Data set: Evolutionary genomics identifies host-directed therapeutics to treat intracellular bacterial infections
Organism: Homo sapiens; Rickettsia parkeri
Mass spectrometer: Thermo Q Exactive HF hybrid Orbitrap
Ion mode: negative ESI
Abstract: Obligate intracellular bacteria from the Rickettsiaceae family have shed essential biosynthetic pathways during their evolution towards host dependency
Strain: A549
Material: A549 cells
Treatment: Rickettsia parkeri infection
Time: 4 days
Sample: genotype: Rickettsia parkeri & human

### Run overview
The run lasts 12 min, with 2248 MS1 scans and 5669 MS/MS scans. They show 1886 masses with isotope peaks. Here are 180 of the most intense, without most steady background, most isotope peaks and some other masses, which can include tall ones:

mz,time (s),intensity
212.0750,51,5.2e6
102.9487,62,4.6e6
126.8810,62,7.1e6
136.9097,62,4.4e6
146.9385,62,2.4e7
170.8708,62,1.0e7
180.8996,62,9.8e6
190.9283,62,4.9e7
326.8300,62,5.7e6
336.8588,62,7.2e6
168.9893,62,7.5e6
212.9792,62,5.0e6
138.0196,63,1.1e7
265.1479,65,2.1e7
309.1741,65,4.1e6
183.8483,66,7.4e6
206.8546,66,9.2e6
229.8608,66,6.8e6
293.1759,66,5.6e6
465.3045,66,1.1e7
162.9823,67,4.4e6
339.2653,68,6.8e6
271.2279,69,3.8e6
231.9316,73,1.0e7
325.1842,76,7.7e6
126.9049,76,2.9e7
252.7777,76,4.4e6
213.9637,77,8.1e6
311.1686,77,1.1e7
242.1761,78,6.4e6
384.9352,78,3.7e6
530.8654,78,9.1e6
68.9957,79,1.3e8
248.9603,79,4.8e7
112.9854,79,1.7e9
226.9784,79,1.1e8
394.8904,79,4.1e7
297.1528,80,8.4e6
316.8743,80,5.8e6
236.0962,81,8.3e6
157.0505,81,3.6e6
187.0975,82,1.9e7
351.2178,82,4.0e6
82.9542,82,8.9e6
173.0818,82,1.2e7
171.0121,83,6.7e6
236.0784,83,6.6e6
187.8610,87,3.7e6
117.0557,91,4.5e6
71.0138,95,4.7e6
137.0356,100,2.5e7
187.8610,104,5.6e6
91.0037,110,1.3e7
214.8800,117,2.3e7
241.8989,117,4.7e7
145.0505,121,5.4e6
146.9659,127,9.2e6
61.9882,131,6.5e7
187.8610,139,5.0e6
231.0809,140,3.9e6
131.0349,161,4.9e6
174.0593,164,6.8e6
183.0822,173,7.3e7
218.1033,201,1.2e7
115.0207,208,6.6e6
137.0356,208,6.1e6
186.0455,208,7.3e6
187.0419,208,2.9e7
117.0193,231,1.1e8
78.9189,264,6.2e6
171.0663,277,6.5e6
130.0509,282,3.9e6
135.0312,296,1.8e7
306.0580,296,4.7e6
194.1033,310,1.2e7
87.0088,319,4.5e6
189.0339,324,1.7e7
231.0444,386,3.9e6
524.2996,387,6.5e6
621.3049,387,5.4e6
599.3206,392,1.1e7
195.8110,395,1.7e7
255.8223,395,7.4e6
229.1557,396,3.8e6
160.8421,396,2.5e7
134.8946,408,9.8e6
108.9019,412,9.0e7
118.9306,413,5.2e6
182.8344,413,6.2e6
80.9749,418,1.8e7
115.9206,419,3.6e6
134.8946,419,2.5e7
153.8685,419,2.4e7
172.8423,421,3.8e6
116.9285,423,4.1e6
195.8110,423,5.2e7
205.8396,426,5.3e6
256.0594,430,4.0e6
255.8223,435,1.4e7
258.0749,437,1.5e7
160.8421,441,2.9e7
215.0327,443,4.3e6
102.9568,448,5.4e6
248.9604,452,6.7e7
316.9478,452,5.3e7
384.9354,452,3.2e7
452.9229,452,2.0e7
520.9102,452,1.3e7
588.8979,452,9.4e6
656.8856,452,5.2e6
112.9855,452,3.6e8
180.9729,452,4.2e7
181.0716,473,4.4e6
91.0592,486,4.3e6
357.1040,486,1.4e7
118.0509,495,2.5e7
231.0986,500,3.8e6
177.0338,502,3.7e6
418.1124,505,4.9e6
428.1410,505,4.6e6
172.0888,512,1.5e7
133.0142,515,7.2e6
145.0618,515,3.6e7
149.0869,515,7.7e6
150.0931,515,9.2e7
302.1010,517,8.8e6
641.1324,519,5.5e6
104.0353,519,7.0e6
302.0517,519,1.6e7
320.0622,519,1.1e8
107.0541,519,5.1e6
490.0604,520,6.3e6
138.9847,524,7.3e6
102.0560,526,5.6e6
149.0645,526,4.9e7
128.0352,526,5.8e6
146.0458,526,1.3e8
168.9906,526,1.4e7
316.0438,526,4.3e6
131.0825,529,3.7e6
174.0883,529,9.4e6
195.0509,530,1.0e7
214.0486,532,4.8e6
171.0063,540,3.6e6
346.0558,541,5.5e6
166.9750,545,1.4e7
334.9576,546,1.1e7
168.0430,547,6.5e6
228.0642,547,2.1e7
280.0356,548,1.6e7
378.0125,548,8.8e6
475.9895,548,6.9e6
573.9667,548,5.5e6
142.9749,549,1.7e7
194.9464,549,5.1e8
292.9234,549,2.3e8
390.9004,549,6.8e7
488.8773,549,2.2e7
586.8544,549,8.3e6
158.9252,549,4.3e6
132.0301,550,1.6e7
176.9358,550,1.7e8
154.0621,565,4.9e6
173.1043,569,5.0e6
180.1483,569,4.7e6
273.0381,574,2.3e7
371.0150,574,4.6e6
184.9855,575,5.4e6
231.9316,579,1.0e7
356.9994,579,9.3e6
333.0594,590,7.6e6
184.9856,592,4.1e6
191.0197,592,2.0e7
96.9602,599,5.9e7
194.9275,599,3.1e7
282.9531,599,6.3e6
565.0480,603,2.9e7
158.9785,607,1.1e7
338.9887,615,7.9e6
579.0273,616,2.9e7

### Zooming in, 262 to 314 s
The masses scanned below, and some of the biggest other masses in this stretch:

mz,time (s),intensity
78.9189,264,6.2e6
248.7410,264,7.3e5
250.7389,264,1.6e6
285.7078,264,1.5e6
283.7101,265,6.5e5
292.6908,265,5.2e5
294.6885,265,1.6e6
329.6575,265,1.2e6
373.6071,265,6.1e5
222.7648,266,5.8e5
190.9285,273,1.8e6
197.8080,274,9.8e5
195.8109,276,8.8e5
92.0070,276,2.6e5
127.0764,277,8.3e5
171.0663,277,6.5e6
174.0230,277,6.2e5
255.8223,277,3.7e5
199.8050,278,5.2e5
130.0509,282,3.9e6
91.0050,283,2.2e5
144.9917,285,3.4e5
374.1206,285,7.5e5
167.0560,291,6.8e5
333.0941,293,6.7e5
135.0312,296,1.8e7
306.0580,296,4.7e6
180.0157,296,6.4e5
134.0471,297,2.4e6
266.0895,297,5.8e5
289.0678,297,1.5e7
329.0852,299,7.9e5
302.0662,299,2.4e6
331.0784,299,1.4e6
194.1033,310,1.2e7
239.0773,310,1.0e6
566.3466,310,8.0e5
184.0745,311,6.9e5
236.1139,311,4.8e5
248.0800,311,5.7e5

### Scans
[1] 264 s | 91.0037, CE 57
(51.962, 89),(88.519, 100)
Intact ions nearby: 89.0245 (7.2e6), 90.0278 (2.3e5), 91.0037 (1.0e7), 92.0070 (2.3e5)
Best ion formula, uncertain: C2H3O4-. This scan alone may not settle the call. Much of the strong signal is not assigned to this ion.

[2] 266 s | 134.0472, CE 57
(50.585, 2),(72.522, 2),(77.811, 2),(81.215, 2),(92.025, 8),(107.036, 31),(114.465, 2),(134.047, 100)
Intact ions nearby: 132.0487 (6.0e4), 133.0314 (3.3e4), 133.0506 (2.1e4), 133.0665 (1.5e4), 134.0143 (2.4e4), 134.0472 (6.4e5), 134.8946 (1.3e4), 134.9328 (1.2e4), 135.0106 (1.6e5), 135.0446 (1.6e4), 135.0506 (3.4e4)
Mass differences fit HCN to 107.036. Assigned ions: 107.036 C4H3N4-, 92.025 C4H2N3-. Likely Adenine, Nc1nc[nH]c2ncnc1-2 (C5H5N5, [M-H]-). Confidence 0.76.
Chance of each structure for C5H5N5 [M-H]-: Adenine, Nc1nc[nH]c2ncnc1-2 (0.76); something else (0.24)

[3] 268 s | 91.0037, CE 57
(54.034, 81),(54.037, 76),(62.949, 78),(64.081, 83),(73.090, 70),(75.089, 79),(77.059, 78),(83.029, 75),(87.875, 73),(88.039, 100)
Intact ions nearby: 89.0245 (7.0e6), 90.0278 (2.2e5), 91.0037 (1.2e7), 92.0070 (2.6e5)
Best ion formula, uncertain: C2H3O4-. Much of the strong signal is not assigned to this ion.

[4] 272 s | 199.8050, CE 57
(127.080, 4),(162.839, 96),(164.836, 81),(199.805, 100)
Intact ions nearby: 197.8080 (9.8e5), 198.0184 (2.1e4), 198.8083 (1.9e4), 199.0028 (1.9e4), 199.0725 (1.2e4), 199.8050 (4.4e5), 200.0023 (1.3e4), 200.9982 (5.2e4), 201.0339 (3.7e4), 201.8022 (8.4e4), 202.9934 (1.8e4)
Likely inorganic or metal-containing ion. This scan alone may not settle the call. Confidence 0.78.

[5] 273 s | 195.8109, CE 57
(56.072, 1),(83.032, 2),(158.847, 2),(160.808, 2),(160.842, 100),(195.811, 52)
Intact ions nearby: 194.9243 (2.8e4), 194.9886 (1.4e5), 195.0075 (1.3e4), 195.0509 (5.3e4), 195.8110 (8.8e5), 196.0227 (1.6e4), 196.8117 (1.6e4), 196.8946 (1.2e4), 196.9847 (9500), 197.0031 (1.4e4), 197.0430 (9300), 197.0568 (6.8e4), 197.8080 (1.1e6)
Likely inorganic or metal-containing ion. Confidence 0.80.

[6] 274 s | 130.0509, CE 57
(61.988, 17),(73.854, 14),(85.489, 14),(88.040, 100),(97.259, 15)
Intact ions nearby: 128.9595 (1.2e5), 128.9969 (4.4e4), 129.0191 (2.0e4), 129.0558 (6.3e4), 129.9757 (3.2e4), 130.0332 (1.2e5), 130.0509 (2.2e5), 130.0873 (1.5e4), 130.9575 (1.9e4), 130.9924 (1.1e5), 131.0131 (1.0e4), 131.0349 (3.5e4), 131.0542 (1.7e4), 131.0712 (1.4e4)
Mass differences fit C2H2O to 88.040, C5H8 to 61.988. Ion formula C5H8NO3-; adduct and structure open. Confidence 0.99.

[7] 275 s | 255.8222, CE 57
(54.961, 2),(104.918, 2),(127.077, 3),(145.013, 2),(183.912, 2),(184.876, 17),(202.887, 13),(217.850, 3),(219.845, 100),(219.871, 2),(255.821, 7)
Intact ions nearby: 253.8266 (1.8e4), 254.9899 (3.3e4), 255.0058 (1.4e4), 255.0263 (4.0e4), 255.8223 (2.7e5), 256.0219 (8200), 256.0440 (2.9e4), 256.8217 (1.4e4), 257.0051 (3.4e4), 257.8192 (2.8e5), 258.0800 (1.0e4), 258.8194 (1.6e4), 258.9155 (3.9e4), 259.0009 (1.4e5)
Likely inorganic or metal-containing ion. Confidence 0.80.

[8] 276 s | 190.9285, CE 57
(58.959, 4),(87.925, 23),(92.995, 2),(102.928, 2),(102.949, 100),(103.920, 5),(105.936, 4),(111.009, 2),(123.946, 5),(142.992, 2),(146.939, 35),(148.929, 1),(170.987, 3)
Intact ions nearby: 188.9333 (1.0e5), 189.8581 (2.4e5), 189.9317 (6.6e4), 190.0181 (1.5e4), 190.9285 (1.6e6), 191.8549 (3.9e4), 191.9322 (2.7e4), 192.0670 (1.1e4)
Likely inorganic or metal-containing ion. Confidence 0.80.

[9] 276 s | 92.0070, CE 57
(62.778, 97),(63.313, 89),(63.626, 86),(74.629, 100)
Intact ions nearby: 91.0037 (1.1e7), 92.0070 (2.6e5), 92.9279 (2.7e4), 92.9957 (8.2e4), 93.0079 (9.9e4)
Best ion formula, uncertain: C2H3O4-. The selected precursor is its M+1 isotope peak.

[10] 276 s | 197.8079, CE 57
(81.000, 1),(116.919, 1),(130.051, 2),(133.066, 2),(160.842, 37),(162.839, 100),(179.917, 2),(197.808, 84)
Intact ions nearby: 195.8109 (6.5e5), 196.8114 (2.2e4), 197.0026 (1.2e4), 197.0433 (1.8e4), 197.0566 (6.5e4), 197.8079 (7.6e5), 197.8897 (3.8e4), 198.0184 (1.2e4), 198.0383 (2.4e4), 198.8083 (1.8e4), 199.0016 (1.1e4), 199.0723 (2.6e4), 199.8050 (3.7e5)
Likely inorganic or metal-containing ion. Confidence 0.80.

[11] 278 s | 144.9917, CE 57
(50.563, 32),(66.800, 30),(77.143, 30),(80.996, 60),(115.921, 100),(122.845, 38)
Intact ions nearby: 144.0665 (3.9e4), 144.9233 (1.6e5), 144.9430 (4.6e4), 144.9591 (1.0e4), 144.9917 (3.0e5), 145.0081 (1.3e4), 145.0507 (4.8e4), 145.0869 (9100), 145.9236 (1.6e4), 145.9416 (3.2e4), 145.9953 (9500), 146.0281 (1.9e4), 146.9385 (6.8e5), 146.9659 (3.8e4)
Best ion formula, uncertain: C3HF4O2-. Much of the strong signal is not assigned to this ion.

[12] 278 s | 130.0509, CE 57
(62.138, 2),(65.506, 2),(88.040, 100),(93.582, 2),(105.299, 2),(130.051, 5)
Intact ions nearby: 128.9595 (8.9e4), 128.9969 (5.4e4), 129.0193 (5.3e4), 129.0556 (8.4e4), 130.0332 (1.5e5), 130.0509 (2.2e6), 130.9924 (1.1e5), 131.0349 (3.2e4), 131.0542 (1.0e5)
Mass differences fit C2H2O to 88.040. Ion formula C5H8NO3-; adduct and structure open. This scan alone may not settle the call. Confidence 0.98.

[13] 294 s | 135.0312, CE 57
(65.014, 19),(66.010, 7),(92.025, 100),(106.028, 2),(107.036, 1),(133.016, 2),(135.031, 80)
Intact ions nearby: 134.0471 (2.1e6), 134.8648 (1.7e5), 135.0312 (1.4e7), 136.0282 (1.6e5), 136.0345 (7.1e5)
Assigned ions: 92.025 C4H2N3-, 65.014 C3HN2-. Ion formula C5H3N4O-; adduct and structure open. Confidence 1.00.

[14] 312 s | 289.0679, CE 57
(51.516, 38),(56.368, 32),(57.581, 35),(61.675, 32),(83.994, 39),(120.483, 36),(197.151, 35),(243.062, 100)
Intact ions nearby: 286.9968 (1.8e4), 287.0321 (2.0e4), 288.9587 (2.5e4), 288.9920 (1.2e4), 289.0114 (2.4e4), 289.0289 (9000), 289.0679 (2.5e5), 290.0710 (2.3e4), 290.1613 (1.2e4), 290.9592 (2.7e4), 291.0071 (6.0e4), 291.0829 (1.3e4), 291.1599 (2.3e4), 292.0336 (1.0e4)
Mass differences fit CH2O2 to 243.062. Ion formula C10H13N2O8-; adduct and structure open. Much of the strong signal is not assigned to this ion.

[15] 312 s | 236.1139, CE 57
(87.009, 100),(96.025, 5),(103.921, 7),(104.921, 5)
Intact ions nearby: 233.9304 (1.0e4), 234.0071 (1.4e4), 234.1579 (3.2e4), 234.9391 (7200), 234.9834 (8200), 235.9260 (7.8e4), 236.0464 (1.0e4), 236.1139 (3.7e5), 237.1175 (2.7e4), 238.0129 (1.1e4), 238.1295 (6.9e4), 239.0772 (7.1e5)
Ion formula C9H18NO6-; adduct and structure open. Confidence 0.94.

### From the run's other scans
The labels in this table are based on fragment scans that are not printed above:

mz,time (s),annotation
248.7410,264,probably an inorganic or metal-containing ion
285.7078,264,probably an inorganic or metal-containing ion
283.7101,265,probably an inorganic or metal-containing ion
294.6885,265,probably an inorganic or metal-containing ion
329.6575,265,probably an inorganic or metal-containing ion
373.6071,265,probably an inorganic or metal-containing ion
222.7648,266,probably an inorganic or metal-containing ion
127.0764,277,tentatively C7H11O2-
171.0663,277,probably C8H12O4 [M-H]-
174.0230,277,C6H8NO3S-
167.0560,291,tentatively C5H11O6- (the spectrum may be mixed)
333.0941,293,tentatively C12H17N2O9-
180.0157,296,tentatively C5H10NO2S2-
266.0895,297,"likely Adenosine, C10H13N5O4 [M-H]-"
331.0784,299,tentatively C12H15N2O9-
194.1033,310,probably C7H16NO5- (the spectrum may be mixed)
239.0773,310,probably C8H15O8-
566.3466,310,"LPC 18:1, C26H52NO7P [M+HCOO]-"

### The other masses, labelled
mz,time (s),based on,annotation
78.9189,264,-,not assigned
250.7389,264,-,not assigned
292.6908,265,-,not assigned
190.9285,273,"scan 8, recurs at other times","probably an inorganic or metal-containing ion (perhaps background, or a peak's tail)"
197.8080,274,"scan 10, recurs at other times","probably an inorganic or metal-containing ion (perhaps background, or a peak's tail)"
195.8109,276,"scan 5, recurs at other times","probably an inorganic or metal-containing ion (perhaps background, or a peak's tail)"
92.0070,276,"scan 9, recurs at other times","perhaps an isotope peak of C2H3O4- (perhaps background, or a peak's tail)"
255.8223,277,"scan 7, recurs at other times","probably an inorganic or metal-containing ion (perhaps background, or a peak's tail)"
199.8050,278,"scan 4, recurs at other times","probably an inorganic or metal-containing ion (perhaps background, or a peak's tail)"
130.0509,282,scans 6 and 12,C5H8NO3-
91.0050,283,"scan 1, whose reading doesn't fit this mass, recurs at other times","not assigned (perhaps background, or a peak's tail)"
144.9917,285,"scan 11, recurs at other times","tentatively C3HF4O2- (the spectrum may be mixed) (perhaps background, or a peak's tail)"
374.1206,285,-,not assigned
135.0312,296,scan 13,C5H3N4O-
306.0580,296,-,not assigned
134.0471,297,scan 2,"likely Adenine, C5H5N5 [M-H]-"
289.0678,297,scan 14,probably C10H13N2O8- (the spectrum may be mixed)
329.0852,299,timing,probably [M+NO3]- of the molecule that gives 266.0895 (likely Adenosine)
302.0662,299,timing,probably [M+Cl]- of the molecule that gives 266.0895 (likely Adenosine)
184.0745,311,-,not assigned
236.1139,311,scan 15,C9H18NO6-
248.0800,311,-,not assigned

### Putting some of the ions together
- At 297 s, 3 masses probably come from one molecule, likely Adenosine (C10H13N5O4): 266.0895 [M-H]-, 302.0662 [M+Cl]- and 329.0852 [M+NO3]-.